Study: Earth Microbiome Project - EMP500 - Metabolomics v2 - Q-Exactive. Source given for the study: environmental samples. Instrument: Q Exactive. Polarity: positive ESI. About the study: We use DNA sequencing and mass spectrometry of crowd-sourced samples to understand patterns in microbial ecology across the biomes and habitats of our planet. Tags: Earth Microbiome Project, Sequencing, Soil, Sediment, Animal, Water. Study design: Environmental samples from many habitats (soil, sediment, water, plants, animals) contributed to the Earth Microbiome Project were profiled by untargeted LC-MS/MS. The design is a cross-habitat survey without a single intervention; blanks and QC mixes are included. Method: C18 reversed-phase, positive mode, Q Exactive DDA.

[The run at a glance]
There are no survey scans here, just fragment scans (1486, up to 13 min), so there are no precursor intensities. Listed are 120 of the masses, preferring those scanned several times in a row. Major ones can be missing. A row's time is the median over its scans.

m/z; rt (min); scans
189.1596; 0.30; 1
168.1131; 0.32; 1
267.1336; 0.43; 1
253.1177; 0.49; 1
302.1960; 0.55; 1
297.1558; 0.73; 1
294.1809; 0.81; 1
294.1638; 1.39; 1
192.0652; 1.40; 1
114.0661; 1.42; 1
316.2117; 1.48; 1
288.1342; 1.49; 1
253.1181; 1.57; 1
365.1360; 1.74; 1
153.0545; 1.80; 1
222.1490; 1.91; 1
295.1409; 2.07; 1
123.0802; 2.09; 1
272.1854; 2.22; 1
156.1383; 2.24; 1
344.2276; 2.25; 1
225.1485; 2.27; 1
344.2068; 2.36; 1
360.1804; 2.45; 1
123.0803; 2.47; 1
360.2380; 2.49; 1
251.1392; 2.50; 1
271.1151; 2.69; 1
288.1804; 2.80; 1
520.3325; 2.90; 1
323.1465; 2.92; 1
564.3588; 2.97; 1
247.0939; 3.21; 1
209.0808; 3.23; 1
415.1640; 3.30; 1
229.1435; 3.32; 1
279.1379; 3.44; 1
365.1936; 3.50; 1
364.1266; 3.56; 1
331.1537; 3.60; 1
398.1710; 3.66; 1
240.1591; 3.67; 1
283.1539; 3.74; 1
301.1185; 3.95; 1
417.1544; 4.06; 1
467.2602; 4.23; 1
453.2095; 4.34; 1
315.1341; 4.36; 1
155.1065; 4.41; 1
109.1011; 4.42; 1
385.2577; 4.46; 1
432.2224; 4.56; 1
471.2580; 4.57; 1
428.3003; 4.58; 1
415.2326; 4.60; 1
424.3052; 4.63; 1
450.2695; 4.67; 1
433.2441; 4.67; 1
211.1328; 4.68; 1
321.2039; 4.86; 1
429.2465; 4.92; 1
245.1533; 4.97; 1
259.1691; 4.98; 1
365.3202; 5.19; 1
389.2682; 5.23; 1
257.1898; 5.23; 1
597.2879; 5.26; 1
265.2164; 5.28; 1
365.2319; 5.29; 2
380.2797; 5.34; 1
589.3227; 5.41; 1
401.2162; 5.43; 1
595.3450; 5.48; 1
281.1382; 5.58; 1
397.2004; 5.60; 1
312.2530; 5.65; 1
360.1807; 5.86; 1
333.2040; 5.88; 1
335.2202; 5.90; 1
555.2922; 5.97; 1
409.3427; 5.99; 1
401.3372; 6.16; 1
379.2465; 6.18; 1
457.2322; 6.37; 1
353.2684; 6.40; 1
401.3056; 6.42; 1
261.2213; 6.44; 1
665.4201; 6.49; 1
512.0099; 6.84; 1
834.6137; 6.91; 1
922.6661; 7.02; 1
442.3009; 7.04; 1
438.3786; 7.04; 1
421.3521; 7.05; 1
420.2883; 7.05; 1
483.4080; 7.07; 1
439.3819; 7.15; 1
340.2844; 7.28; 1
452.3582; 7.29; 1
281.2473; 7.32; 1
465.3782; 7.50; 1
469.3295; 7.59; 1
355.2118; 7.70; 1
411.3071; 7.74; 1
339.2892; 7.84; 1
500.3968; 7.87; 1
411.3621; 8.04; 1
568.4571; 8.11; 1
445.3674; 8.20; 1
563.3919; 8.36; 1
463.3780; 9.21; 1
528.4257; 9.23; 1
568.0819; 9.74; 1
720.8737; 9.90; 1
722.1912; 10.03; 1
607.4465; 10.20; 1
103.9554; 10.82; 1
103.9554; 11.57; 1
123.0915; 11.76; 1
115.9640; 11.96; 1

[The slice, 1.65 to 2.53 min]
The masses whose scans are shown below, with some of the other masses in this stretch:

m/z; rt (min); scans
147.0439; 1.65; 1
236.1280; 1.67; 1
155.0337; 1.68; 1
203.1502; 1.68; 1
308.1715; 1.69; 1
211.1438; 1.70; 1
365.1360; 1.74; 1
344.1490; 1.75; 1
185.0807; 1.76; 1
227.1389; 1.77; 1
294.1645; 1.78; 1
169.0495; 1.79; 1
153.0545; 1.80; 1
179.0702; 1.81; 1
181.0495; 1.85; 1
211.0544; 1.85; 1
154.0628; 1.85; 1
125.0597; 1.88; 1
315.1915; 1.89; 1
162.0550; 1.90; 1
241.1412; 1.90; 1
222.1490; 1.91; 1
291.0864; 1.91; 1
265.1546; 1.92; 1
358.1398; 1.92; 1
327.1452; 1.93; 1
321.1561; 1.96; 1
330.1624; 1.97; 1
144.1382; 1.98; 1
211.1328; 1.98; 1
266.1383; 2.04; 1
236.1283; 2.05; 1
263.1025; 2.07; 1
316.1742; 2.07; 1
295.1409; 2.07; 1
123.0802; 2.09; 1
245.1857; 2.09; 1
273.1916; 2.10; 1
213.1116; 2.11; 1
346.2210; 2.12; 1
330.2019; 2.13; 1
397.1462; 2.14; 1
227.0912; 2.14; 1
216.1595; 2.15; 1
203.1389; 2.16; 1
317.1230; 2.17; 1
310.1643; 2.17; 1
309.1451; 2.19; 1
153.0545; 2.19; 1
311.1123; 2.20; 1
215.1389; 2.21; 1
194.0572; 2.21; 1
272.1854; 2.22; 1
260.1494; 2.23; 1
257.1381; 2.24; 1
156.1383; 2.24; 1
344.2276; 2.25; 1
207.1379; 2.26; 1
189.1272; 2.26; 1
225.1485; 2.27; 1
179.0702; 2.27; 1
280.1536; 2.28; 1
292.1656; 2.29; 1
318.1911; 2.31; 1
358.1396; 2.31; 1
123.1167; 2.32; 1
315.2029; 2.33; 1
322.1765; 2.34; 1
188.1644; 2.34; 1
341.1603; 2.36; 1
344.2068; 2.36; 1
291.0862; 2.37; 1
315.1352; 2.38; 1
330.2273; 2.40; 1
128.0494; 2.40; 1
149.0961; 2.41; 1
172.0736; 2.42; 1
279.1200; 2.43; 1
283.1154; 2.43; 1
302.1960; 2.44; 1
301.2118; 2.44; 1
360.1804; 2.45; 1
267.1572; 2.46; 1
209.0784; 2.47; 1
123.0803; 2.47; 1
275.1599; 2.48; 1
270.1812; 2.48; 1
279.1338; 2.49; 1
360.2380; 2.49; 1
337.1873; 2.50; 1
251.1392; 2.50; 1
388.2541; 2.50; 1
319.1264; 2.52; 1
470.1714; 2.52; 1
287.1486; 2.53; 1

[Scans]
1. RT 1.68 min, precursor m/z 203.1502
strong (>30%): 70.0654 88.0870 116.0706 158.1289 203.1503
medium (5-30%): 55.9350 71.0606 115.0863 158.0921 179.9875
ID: Tentatively Symmetric dimethylarginine, CN=C(NC)NCCCC(N)C(=O)O (C8H18N4O2, [M+H]+). Class: Carboxylic acids and derivatives.
Possible structures for C8H18N4O2 [M+H]+ (probability):
- Symmetric dimethylarginine, CN=C(NC)NCCCC(N)C(=O)O (52%)
- N,N-dimethylarginine, [H]N=C(NCCCC(N)C(=O)O)N(C)C (12%)
- something else (36%)
Peak assignments:
- m/z 70.0654 C4H8N+ (loss of C4H11N3O2)
- m/z 71.0606 C3H7N2+ (loss of C5H12N2O2)
- m/z 88.0870 C3H10N3+ (loss of C5H9NO2)
- m/z 115.0863 C5H11N2O+ (loss of C3H8N2O)
- m/z 116.0706 C5H10NO2+ (loss of C3H9N3)
- m/z 158.0921 C6H12N3O2+ (loss of C2H7N)
- m/z 158.1289 C7H16N3O+ (loss of CH3NO)
- m/z 203.1503 precursor

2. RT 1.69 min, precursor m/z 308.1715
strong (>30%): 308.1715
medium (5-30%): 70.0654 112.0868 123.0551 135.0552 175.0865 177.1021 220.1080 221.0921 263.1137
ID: Likely formula C14H21N5O3 ([M+H]+, ion C14H22N5O3+). Class: Carboxylic acids and derivatives.
Possible structures for C14H21N5O3 [M+H]+ (probability):
- CN(C)C(=N)NCCCC(NC(=O)c1ccccn1)C(=O)O (in silico) (13%)
- something else (87%)
Peak assignments:
- m/z 70.0654 C4H8N+
- m/z 112.0868 C5H10N3+ (loss of C9H12N2O3)
- m/z 123.0551 C6H7N2O+ (loss of C8H15N3O2)
- m/z 135.0552 C7H7N2O+ (loss of C7H15N3O2)
- m/z 175.0865 C10H11N2O+ (loss of C4H11N3O2)
- m/z 177.1021 C10H13N2O+ (loss of C4H9N3O2)
- m/z 220.1080 C11H14N3O2+ (loss of C3H8N2O)
- m/z 221.0921 C11H13N2O3+ (loss of C3H9N3)
- m/z 263.1137 C12H15N4O3+ (loss of C2H7N)
- m/z 308.1715 precursor

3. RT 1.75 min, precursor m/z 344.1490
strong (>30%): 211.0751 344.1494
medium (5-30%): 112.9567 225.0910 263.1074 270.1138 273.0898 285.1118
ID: Tentative composition C19H22NO5+.
Peak assignments:
- m/z 211.0751 C14H11O2+ (loss of C5H11NO3)
- m/z 225.0910 C15H13O2+ (loss of C4H9NO3)
- m/z 263.1074 C18H15O2+
- m/z 285.1118 C17H17O4+ (loss of C2H5NO)
- m/z 344.1494 precursor

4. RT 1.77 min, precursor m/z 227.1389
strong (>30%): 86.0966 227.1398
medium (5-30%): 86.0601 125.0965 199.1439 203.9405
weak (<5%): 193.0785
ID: Composition C11H19N2O3+; not identified further. Class: Carboxylic acids and derivatives.
Possible structures for C11H18N2O3 [M+H]+ (probability):
- cyclo(L-Leu-L-4-Hyp), CC(C)CC1NC(=O)C2CC(O)CN2C1=O (17%)
- CCC(C)C1NC(=O)C2CC(O)CN2C1=O (5%)
- something else (78%)
Peak assignments:
- m/z 86.0601 C4H8NO+ (loss of C7H11NO2)
- m/z 86.0966 C5H12N+ (loss of C6H7NO3)
- m/z 125.0965 C8H13O+ (loss of C3H6N2O2)
- m/z 199.1439 C10H19N2O2+ (loss of CO)
- m/z 227.1398 precursor

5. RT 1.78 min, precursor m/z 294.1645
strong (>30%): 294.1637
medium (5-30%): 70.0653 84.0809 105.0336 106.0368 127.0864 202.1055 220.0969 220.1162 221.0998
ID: By mass alone: 127.0864 C6H11N2O+, 84.0809 C5H10N+, 70.0653 C4H8N+. No formula scored well. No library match.

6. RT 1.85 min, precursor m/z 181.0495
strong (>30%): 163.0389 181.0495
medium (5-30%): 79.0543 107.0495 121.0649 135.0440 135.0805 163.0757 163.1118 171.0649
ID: Likely formula C9H8O4 ([M+H]+, ion C9H9O4+).
Peak assignments:
- m/z 79.0543 C6H7+ (loss of C3H2O4)
- m/z 107.0495 C7H7O+ (loss of C2H2O3)
- m/z 135.0440 C8H7O2+ (loss of CH2O2)
- m/z 163.0389 C9H7O3+ (loss of H2O)
- m/z 181.0495 precursor

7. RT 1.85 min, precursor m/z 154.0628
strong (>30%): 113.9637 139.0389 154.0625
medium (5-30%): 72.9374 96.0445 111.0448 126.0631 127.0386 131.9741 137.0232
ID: Composition C9H9NNa+; not identified further. This ion alone may not settle the call.

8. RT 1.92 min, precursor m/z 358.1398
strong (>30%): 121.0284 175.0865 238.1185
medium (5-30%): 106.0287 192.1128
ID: Likely formula C18H19N3O5 ([M+H]+, ion C18H20N3O5+).
Peak assignments:
- m/z 106.0287 C6H4NO+
- m/z 121.0284 C7H5O2+
- m/z 175.0865 C10H11N2O+ (loss of C8H9NO4)
- m/z 192.1128 C10H14N3O+ (loss of C8H6O4)
- m/z 238.1185 C11H16N3O3+ (loss of C7H4O2)

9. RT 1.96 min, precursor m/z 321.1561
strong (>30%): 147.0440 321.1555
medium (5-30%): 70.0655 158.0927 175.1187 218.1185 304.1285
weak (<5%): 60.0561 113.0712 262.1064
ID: Likely formula C15H20N4O4 ([M+H]+, ion C15H21N4O4+).
Possible structures for C15H20N4O4 [M+H]+ (probability):
- N=C(N)NCCCC(NC(=O)C=Cc1ccc(O)cc1)C(=O)O (in silico) (11%)
- NC(N)=NCCCC(N)C(=O)OC(=O)C=Cc1ccc(O)cc1 (4%)
- N=C(NCCCC(N)C(=O)O)NC(=O)C=Cc1ccc(O)cc1 (in silico) (4%)
- something else (81%)
Peak assignments:
- m/z 70.0655 C4H8N+
- m/z 113.0712 C5H9N2O+
- m/z 147.0440 C9H7O2+ (loss of C6H14N4O2)
- m/z 158.0927 C6H12N3O2+ (loss of C9H9NO2)
- m/z 175.1187 C6H15N4O2+ (loss of C9H6O2)
- m/z 262.1064 C14H16NO4+ (loss of CH5N3)
- m/z 304.1285 C15H18N3O4+ (loss of NH3)
- m/z 321.1555 precursor

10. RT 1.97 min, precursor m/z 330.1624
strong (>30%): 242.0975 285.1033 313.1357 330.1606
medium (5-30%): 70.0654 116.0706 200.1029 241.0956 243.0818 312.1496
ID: Tentative composition C15H22N4NaO3+. The selected precursor is its M+1 isotope peak.

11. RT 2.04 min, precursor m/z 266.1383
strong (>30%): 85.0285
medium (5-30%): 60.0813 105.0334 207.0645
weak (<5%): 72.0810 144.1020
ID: Putatively Benzoyl-carnitine (C14H20NO4, [M]+): C[N+](C)(C)CC(CC(=O)O)OC(=O)c1ccccc1.
Peak assignments:
- m/z 60.0813 C3H10N+ protonated trimethylamine
- m/z 85.0285 C4H5O2+ acylcarnitine marker
- m/z 105.0334 C7H5O+ benzoyl
- m/z 144.1020 C7H14NO2+ (loss of C7H6O2)
- m/z 207.0645 C11H11O4+ (loss of C3H9N)

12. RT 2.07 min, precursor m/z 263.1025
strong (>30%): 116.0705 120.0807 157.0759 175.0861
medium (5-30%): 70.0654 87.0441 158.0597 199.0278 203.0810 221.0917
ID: Likely formula C13H14N2O4 ([M+H]+, ion C13H15N2O4+).
Possible structures for C13H14N2O4 [M+H]+ (probability):
- CC(=O)N1C(C(=O)O)CC2(O)c3ccccc3NC12 (16%)
- something else (84%)
Peak assignments:
- m/z 70.0654 C4H8N+ (loss of C9H7NO4)
- m/z 87.0441 C4H7O2+ (loss of C9H8N2O2)
- m/z 116.0705 C5H10NO2+ (loss of C8H5NO2)
- m/z 120.0807 C8H10N+ (loss of C5H5NO4)
- m/z 157.0759 C10H9N2+ (loss of C3H6O4)
- m/z 158.0597 C10H8NO+ (loss of C3H7NO3)
- m/z 175.0861 C10H11N2O+ (loss of C3H4O3)
- m/z 203.0810 C11H11N2O2+ (loss of C2H4O2)
- m/z 221.0917 C11H13N2O3+ (loss of C2H2O)

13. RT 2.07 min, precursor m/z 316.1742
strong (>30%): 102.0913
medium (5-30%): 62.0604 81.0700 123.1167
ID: Composition C15H26NO6+; not identified further.
Peak assignments:
- m/z 62.0604 C2H8NO+
- m/z 81.0700 C6H9+
- m/z 102.0913 C5H12NO+
- m/z 123.1167 C9H15+ (loss of C6H11NO6)

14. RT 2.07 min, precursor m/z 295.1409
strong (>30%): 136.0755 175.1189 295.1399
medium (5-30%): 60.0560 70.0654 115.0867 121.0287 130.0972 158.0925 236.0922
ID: By mass alone: 158.0925 C6H12N3O2+, 136.0755 C8H10NO+, 130.0972 C5H12N3O+, 115.0867 C5H11N2O+, 70.0654 C4H8N+. Formula candidates: C13H19N4O4+, score 0.11. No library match.

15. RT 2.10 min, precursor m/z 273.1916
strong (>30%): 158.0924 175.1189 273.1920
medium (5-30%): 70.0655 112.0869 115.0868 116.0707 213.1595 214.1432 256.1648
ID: Arg-C6:0, C12H24N4O3, [M+H]+, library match (level 2). SMILES CCCCCC(=O)NC(CCCN=C(N)N)C(=O)O A positional isomer or stereoisomer could give the same spectrum.
Peak assignments:
- m/z 112.0869 C5H10N3+ (loss of C7H15NO3)
- m/z 115.0868 C5H11N2O+ (loss of C7H14N2O2)
- m/z 116.0707 C5H10NO2+ (loss of C7H15N3O)
- m/z 158.0924 C6H12N3O2+ (loss of C6H13NO)
- m/z 175.1189 C6H15N4O2+ (loss of C6H10O)
- m/z 213.1595 C11H21N2O2+ (loss of CH4N2O)
- m/z 214.1432 C11H20NO3+ (loss of CH5N3)
- m/z 256.1648 C12H22N3O3+ (loss of NH3)
- m/z 273.1920 precursor

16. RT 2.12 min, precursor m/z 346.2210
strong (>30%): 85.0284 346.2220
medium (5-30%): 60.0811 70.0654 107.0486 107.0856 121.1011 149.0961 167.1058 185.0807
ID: CAR 10:1;O2, C17H31NO6, [M+H]+; acylcarnitine by its class-specific fragments.
Peak assignments:
- m/z 60.0811 C3H10N+
- m/z 70.0654 C4H8N+
- m/z 85.0284 C4H5O2+
- m/z 107.0486 C7H7O+
- m/z 107.0856 C8H11+
- m/z 121.1011 C9H13+
- m/z 149.0961 C10H13O+
- m/z 167.1058 C10H15O2+ (loss of C7H17NO4)
- m/z 185.0807 C9H13O4+ (loss of C8H19NO2)
- m/z 346.2220 precursor

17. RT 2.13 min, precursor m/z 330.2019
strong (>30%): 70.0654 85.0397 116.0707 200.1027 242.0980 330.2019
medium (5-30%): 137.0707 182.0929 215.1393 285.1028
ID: Composition C15H28N3O5+; not identified further. Class: Carboxylic acids and derivatives.
Peak assignments:
- m/z 70.0654 C4H8N+
- m/z 85.0397 C3H5N2O+
- m/z 116.0707 C5H10NO2+
- m/z 137.0707 C7H9N2O+ (loss of C8H19NO4)
- m/z 182.0929 C8H12N3O2+ (loss of C7H16O3)
- m/z 200.1027 C8H14N3O3+ (loss of C7H14O2)
- m/z 215.1393 C10H19N2O3+ (loss of C5H9NO2)
- m/z 330.2019 precursor

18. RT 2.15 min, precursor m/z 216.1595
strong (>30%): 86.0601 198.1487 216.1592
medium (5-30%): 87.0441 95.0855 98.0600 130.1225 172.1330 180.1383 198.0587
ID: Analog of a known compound (CCCCCC(O)C=CCNCCCC(=O)O); mass difference -28.0313, -C2H4. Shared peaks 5, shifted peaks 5. So [M+H]+ of C11H21NO3. The link is tentative.
Peak assignments:
- m/z 86.0601 C4H8NO+ (loss of C7H14O2)
- m/z 87.0441 C4H7O2+ (loss of C7H15NO)
- m/z 95.0855 C7H11+ (loss of C4H11NO3)
- m/z 98.0600 C5H8NO+ (loss of C6H14O2)
- m/z 180.1383 C11H18NO+ (loss of 2 H2O)
- m/z 198.1487 C11H20NO2+ (loss of H2O)
- m/z 216.1592 precursor

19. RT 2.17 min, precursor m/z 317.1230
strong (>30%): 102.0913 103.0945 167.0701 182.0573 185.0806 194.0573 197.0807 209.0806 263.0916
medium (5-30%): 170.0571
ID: Likely formula C14H20O8 ([M+H]+, ion C14H21O8+).
Peak assignments:
- m/z 167.0701 C9H11O3+ (loss of C5H10O5)
- m/z 170.0571 C8H10O4+•
- m/z 182.0573 C9H10O4+•
- m/z 185.0806 C9H13O4+ (loss of C5H8O4)
- m/z 194.0573 C10H10O4+•
- m/z 197.0807 C10H13O4+ (loss of C4H8O4)
- m/z 209.0806 C11H13O4+ (loss of C3H8O4)
- m/z 263.0916 C14H15O5+ (loss of 3 H2O)

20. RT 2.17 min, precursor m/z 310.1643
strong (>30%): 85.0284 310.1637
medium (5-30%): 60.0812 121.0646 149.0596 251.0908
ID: Composition C16H24NO5+; not identified further. Class: Fatty Acyls.
Peak assignments:
- m/z 60.0812 C3H10N+
- m/z 85.0284 C4H5O2+
- m/z 121.0646 C8H9O+ (loss of C8H15NO4)
- m/z 149.0596 C9H9O2+ (loss of C7H15NO3)
- m/z 251.0908 C13H15O5+ (loss of C3H9N)
- m/z 310.1637 precursor

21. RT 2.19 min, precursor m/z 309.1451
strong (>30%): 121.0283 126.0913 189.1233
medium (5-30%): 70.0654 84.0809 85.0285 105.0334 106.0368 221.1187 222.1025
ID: By mass alone: 126.0913 C7H12NO+, 85.0285 C4H5O2+, 84.0809 C5H10N+, 70.0654 C4H8N+. Formula candidates: C15H21N2O5+, score 0.25. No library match.

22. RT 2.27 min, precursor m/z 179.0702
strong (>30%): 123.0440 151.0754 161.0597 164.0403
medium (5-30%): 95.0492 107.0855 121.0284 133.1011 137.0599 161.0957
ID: Losses from the precursor: H2O to 161.0597, CO to 151.0754, C2H2O to 137.0599. By mass alone: 151.0754 C9H11O2+, 137.0599 C8H9O2+, 123.0440 C7H7O2+, 107.0855 C8H11+, 95.0492 C6H7O+. No formula scored well. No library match.

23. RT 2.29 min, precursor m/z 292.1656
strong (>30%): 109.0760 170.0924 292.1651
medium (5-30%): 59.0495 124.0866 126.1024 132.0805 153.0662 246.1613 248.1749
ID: Likely formula C15H21N3O3 ([M+H]+, ion C15H22N3O3+). Class: Carboxylic acids and derivatives.
Peak assignments:
- m/z 59.0495 C3H7O+
- m/z 109.0760 C6H9N2+ (loss of C9H13NO3)
- m/z 124.0866 C6H10N3+ (loss of C9H12O3)
- m/z 126.1024 C6H12N3+ (loss of C9H10O3)
- m/z 132.0805 C9H10N+ (loss of C6H12N2O3)
- m/z 153.0662 C7H9N2O2+ (loss of C8H13NO)
- m/z 170.0924 C7H12N3O2+ (loss of C8H10O)
- m/z 248.1749 C14H22N3O+ (loss of CO2)
- m/z 292.1651 precursor

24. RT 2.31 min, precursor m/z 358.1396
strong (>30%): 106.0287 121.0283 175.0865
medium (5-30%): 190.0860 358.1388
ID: Likely formula C18H19N3O5 ([M+H]+, ion C18H20N3O5+).
Peak assignments:
- m/z 106.0287 C6H4NO+
- m/z 121.0283 C7H5O2+
- m/z 175.0865 C10H11N2O+ (loss of C8H9NO4)
- m/z 190.0860 C11H12NO2+ (loss of C7H8N2O3)
- m/z 358.1388 precursor

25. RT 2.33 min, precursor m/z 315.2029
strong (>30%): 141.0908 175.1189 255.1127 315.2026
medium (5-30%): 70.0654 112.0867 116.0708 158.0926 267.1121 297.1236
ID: Likely formula C14H26N4O4 ([M+H]+, ion C14H27N4O4+). Class: Carboxylic acids and derivatives.
Peak assignments:
- m/z 70.0654 C4H8N+
- m/z 112.0867 C5H10N3+
- m/z 116.0708 C5H10NO2+ (loss of C9H17N3O2)
- m/z 141.0908 C8H13O2+ (loss of C6H14N4O2)
- m/z 158.0926 C6H12N3O2+ (loss of C8H15NO2)
- m/z 175.1189 C6H15N4O2+ (loss of C8H12O2)
- m/z 315.2026 precursor

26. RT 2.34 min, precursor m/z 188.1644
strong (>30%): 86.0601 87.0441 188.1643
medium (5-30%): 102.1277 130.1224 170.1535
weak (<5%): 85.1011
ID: Likely formula C10H21NO2 ([M+H]+, ion C10H22NO2+). Class: Carboxylic acids and derivatives.
Possible structures for C10H21NO2 [M+H]+ (probability):
- 4-(hexylamino)butanoic acid, CCCCCCNCCCC(=O)O (48%)
- something else (52%)
Peak assignments:
- m/z 85.1011 C6H13+ (loss of C4H9NO2)
- m/z 86.0601 C4H8NO+ (loss of C6H14O)
- m/z 87.0441 C4H7O2+ (loss of C6H15N)
- m/z 102.1277 C6H16N+ (loss of C4H6O2)
- m/z 130.1224 C7H16NO+ (loss of C3H6O)
- m/z 170.1535 C10H20NO+ (loss of H2O)
- m/z 188.1643 precursor

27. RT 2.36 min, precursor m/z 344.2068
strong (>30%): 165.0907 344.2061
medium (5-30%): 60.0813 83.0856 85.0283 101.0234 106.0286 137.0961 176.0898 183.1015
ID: Level 3: CAR 10:2;O2 | C17H29NO6 | [M+H]+.
Peak assignments:
- m/z 60.0813 C3H10N+
- m/z 83.0856 C6H11+
- m/z 85.0283 C4H5O2+
- m/z 101.0234 C4H5O3+
- m/z 106.0286 C6H4NO+
- m/z 137.0961 C9H13O+
- m/z 165.0907 C10H13O2+ (loss of C7H17NO4)
- m/z 183.1015 C10H15O3+ (loss of C7H15NO3)
- m/z 344.2061 precursor

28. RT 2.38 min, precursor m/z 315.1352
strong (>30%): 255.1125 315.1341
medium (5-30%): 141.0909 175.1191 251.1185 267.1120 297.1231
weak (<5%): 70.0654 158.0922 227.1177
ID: Likely formula C17H18N2O4 ([M+H]+, ion C17H19N2O4+).
Possible structures for C17H18N2O4 [M+H]+ (probability):
- DMCM, CCc1c(C(=O)OC)ncc2[nH]c3cc(OC)c(OC)cc3c12 (17%)
- something else (83%)
Peak assignments:
- m/z 70.0654 C4H8N+
- m/z 141.0909 C8H13O2+ (loss of C9H6N2O2)
- m/z 227.1177 C14H15N2O+ (loss of C3H4O3)
- m/z 251.1185 C16H15N2O+ (loss of CH2O2 + H2O)
- m/z 255.1125 C15H15N2O2+ (loss of C2H4O2)
- m/z 267.1120 C16H15N2O2+ (loss of CH4O2)
- m/z 297.1231 C17H17N2O3+ (loss of H2O)
- m/z 315.1341 precursor

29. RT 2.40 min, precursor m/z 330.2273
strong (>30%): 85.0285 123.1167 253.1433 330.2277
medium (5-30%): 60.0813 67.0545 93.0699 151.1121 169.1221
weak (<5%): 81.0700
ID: Lipid: CAR 10:1;O (C17H31NO5, [M+H]+).
Peak assignments:
- m/z 60.0813 C3H10N+
- m/z 67.0545 C5H7+
- m/z 81.0700 C6H9+
- m/z 85.0285 C4H5O2+
- m/z 93.0699 C7H9+
- m/z 123.1167 C9H15+
- m/z 151.1121 C10H15O+ (loss of C7H17NO4)
- m/z 169.1221 C10H17O2+ (loss of C7H15NO3)
- m/z 253.1433 C14H21O4+
- m/z 330.2277 precursor

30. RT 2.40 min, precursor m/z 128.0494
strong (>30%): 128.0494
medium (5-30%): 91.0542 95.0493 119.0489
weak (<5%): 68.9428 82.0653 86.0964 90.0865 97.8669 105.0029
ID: Composition C9H6N+; not identified further. This ion alone may not settle the call.

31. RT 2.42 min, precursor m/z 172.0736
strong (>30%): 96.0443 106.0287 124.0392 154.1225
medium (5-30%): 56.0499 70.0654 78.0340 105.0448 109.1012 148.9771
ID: Tentative composition C9H11NNaO+. This ion alone may not settle the call.
Peak assignments:
- m/z 56.0499 C3H6N+ (loss of C6H5NaO)
- m/z 70.0654 C4H8N+ (loss of C5H3NaO)
- m/z 78.0340 C5H4N+ (loss of C4H7NaO)
- m/z 96.0443 C5H6NO+ (loss of C4H5Na)
- m/z 106.0287 C6H4NO+ (loss of C3H7Na)

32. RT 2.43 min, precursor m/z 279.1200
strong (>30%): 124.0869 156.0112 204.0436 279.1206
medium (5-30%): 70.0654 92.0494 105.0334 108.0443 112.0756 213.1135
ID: By mass alone: 124.0869 C6H10N3+, 112.0756 C6H10NO+, 108.0443 C6H6NO+, 92.0494 C6H6N+, 70.0654 C4H8N+. No formula scored well. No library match.

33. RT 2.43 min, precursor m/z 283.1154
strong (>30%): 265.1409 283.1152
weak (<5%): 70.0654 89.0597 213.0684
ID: Composition C12H20NaO6+; not identified further. A better scan would help confirm this.

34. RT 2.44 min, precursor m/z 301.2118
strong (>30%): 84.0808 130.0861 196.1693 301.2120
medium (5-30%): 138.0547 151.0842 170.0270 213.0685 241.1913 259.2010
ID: Likely formula C15H28N2O4 ([M+H]+, ion C15H29N2O4+). Class: Carboxylic acids and derivatives.
Possible structures for C15H28N2O4 [M+H]+ (probability):
- CCCCCCC(=O)NCCCCC(NC(C)=O)C(=O)O (in silico) (15%)
- CC(=O)CCCCCNCCCCC(NC(C)=O)C(=O)O (in silico) (3%)
- something else (82%)
Peak assignments:
- m/z 84.0808 C5H10N+
- m/z 130.0861 C6H12NO2+ (loss of C9H17NO2)
- m/z 138.0547 C7H8NO2+
- m/z 196.1693 C12H22NO+ (loss of C3H7NO3)
- m/z 241.1913 C13H25N2O2+ (loss of C2H4O2)
- m/z 259.2010 C13H27N2O3+ (loss of C2H2O)
- m/z 301.2120 precursor

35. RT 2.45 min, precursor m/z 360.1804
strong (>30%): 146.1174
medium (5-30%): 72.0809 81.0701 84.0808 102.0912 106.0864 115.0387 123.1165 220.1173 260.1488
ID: Tentative composition C20H26NO5+.
Peak assignments:
- m/z 72.0809 C4H10N+
- m/z 81.0701 C6H9+
- m/z 84.0808 C5H10N+
- m/z 102.0912 C5H12NO+
- m/z 106.0864 C4H12NO2+
- m/z 115.0387 C5H7O3+
- m/z 123.1165 C9H15+
- m/z 146.1174 C7H16NO2+
- m/z 220.1173 C9H18NO5+ (loss of C11H8)
- m/z 260.1488 C12H22NO5+ (loss of C8H4)

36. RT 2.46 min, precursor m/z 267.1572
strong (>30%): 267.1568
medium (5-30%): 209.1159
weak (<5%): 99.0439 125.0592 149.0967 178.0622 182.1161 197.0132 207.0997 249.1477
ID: Tentative composition C13H24NaO4+. A better scan would help confirm this.

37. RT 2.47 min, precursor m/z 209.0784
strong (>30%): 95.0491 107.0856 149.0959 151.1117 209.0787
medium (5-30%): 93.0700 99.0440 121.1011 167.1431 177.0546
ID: Likely formula C9H14O4 ([M+Na]+, ion C9H14NaO4+). This ion alone may not settle the call.
Peak assignments:
- m/z 93.0700 C7H9+ (loss of C2H5NaO4)
- m/z 95.0491 C6H7O+ (loss of C3H7NaO3)
- m/z 99.0440 C5H7O2+ (loss of C4H7NaO2)
- m/z 107.0856 C8H11+ (loss of CH3NaO4)
- m/z 209.0787 precursor

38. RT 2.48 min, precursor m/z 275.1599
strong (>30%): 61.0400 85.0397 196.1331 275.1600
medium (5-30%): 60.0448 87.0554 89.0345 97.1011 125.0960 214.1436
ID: Tentative composition C12H23N2O5+.
Peak assignments:
- m/z 60.0448 C2H6NO+
- m/z 85.0397 C3H5N2O+ (loss of C9H18O4)
- m/z 87.0554 C3H7N2O+ (loss of C9H16O4)
- m/z 89.0345 C2H5N2O2+ (loss of C10H18O3)
- m/z 97.1011 C7H13+ (loss of C5H10N2O5)
- m/z 125.0960 C8H13O+ (loss of C4H10N2O4)
- m/z 196.1331 C11H18NO2+ (loss of CH5NO3)
- m/z 214.1436 C11H20NO3+ (loss of CH3NO2)
- m/z 275.1600 precursor

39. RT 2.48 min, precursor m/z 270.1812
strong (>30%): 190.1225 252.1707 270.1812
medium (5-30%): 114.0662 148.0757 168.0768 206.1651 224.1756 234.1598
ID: Tentative composition C13H24N3O3+.
Peak assignments:
- m/z 114.0662 C4H8N3O+ (loss of C9H16O2)
- m/z 148.0757 C9H10NO+
- m/z 168.0768 C7H10N3O2+ (loss of C6H14O)
- m/z 190.1225 C12H16NO+
- m/z 206.1651 C12H20N3+ (loss of CH2O2 + H2O)
- m/z 224.1756 C12H22N3O+ (loss of CH2O2)
- m/z 234.1598 C13H20N3O+ (loss of 2 H2O)
- m/z 252.1707 C13H22N3O2+ (loss of H2O)
- m/z 270.1812 precursor

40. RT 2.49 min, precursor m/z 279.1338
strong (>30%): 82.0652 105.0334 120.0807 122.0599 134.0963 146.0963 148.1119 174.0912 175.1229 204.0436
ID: Tentative composition C14H19N2O4+.
Peak assignments:
- m/z 82.0652 C5H8N+ (loss of C9H11NO4)
- m/z 105.0334 C7H5O+ (loss of C7H14N2O3)
- m/z 120.0807 C8H10N+ (loss of C6H9NO4)
- m/z 122.0599 C7H8NO+ (loss of C7H11NO3)
- m/z 134.0963 C9H12N+ (loss of C5H7NO4)
- m/z 146.0963 C10H12N+ (loss of C4H7NO4)
- m/z 148.1119 C10H14N+ (loss of C4H5NO4)
- m/z 174.0912 C11H12NO+ (loss of C3H7NO3)
- m/z 175.1229 C11H15N2+ (loss of C3H4O4)

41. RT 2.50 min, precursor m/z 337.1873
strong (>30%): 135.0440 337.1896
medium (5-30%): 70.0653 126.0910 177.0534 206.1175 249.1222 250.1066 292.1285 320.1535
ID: [M+H]+ of C16H24N4O4; a weak lead is Sinapoylagmatine, COc1cc(C=CC(=O)NCCCCN=C(N)N)cc(OC)c1O or something close to it. A better scan would help confirm this.
Possible structures for C16H24N4O4 [M+H]+ (probability):
- Sinapoylagmatine, COc1cc(C=CC(=O)NCCCCN=C(N)N)cc(OC)c1O (47%)
- something else (53%)
Peak assignments:
- m/z 70.0653 C4H8N+
- m/z 126.0910 C7H12NO+
- m/z 135.0440 C8H7O2+
- m/z 206.1175 C12H16NO2+ (loss of C4H9N3O2)
- m/z 250.1066 C13H16NO4+ (loss of C3H9N3)
- m/z 292.1285 C14H18N3O4+ (loss of C2H7N)
- m/z 337.1896 precursor

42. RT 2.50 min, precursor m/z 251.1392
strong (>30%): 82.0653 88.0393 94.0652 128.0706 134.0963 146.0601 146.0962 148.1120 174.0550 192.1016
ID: Likely formula C13H18N2O3 ([M+H]+, ion C13H19N2O3+). A better scan would help confirm this.
Possible structures for C13H18N2O3 [M+H]+ (probability):
- COC(=O)C(Cc1ccccc1)NC(=O)C(C)N (50%)
- something else (50%)
Peak assignments:
- m/z 82.0653 C5H8N+ (loss of C8H11NO3)
- m/z 88.0393 C3H6NO2+ (loss of C10H13NO)
- m/z 94.0652 C6H8N+ (loss of C7H11NO3)
- m/z 128.0706 C6H10NO2+ (loss of C7H9NO)
- m/z 134.0963 C9H12N+ (loss of C4H7NO3)
- m/z 146.0601 C9H8NO+ (loss of C4H11NO2)
- m/z 146.0962 C10H12N+ (loss of C3H7NO3)
- m/z 148.1120 C10H14N+ (loss of C3H5NO3)
- m/z 174.0550 C10H8NO2+
- m/z 192.1016 C11H14NO2+ (loss of C2H5NO)

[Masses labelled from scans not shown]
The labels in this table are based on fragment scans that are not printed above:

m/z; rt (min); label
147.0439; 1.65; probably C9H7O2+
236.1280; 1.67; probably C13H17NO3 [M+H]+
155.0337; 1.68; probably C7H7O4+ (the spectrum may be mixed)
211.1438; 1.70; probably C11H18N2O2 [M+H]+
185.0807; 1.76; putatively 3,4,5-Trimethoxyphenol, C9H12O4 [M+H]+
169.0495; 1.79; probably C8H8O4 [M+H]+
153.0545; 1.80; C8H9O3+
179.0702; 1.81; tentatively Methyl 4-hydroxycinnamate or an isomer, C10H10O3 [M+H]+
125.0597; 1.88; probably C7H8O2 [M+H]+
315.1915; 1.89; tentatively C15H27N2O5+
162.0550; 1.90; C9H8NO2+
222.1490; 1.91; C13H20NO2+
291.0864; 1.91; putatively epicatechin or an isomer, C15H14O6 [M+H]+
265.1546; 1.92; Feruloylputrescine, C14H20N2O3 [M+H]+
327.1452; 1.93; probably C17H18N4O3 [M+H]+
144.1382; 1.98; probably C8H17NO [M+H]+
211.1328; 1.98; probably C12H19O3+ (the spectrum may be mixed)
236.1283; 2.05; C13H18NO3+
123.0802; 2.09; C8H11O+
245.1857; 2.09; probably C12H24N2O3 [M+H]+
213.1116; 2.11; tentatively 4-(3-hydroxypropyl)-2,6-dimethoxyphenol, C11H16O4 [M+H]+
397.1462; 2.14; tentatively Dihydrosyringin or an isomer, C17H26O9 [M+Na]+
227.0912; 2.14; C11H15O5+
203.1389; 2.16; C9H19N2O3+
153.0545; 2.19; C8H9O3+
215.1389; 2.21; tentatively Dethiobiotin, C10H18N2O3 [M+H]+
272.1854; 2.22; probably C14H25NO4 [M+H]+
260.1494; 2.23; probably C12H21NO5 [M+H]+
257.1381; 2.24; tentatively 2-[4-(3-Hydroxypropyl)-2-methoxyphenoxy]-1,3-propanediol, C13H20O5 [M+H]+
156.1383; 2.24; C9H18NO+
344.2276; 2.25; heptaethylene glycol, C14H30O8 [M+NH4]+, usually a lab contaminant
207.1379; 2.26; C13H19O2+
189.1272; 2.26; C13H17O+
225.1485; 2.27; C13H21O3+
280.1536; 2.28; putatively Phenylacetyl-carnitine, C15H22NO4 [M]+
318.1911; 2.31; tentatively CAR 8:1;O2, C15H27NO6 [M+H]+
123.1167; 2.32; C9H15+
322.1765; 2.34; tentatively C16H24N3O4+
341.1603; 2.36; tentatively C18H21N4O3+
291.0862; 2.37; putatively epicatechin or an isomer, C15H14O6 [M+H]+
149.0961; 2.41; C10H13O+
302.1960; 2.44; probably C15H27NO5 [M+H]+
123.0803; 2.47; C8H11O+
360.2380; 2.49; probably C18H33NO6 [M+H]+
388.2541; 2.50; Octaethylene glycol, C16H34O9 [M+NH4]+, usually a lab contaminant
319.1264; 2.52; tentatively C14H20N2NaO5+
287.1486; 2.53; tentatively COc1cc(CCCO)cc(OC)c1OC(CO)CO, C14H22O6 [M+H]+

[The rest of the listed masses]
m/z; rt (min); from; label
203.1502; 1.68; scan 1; tentatively Symmetric dimethylarginine, C8H18N4O2 [M+H]+
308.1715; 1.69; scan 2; probably C14H21N5O3 [M+H]+
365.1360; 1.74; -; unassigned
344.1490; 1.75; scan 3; tentatively C19H22NO5+
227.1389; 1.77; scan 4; C11H19N2O3+
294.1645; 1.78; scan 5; unassigned
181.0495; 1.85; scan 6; probably C9H8O4 [M+H]+
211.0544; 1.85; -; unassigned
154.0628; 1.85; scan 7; probably C9H9NNa+
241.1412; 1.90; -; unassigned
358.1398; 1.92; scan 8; probably C18H19N3O5 [M+H]+
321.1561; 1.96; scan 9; probably C15H20N4O4 [M+H]+
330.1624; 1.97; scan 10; perhaps an isotope peak of C15H22N4NaO3+
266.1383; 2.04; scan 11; putatively Benzoyl-carnitine, C14H20NO4 [M]+
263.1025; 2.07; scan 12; probably C13H14N2O4 [M+H]+
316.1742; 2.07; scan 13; C15H26NO6+
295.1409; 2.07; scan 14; unassigned
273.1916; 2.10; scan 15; putatively Arg-C6:0, C12H24N4O3 [M+H]+
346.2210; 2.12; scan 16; CAR 10:1;O2, C17H31NO6 [M+H]+
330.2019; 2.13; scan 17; C15H28N3O5+
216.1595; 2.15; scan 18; probably C11H21NO3 [M+H]+
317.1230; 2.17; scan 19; probably C14H20O8 [M+H]+
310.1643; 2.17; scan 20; C16H24NO5+
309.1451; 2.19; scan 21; unassigned
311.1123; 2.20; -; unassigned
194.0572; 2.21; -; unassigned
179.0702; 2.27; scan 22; unassigned
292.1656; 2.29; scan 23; probably C15H21N3O3 [M+H]+
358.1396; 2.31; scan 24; probably C18H19N3O5 [M+H]+
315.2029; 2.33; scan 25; probably C14H26N4O4 [M+H]+
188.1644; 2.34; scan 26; probably C10H21NO2 [M+H]+
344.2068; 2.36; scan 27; CAR 10:2;O2, C17H29NO6 [M+H]+
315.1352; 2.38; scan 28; probably C17H18N2O4 [M+H]+
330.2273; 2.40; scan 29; CAR 10:1;O, C17H31NO5 [M+H]+
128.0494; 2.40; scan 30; probably C9H6N+
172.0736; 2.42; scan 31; tentatively C9H11NNaO+
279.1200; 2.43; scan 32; unassigned
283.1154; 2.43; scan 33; probably C12H20NaO6+
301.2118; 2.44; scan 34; probably C15H28N2O4 [M+H]+
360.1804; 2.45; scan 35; tentatively C20H26NO5+
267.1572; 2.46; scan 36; tentatively C13H24NaO4+
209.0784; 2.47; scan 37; probably C9H14O4 [M+Na]+
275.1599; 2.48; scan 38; tentatively C12H23N2O5+
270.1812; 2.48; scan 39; tentatively C13H24N3O3+
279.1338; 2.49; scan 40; tentatively C14H19N2O4+
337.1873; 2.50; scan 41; tentatively Sinapoylagmatine or an isomer, C16H24N4O4 [M+H]+
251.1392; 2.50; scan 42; probably C13H18N2O3 [M+H]+
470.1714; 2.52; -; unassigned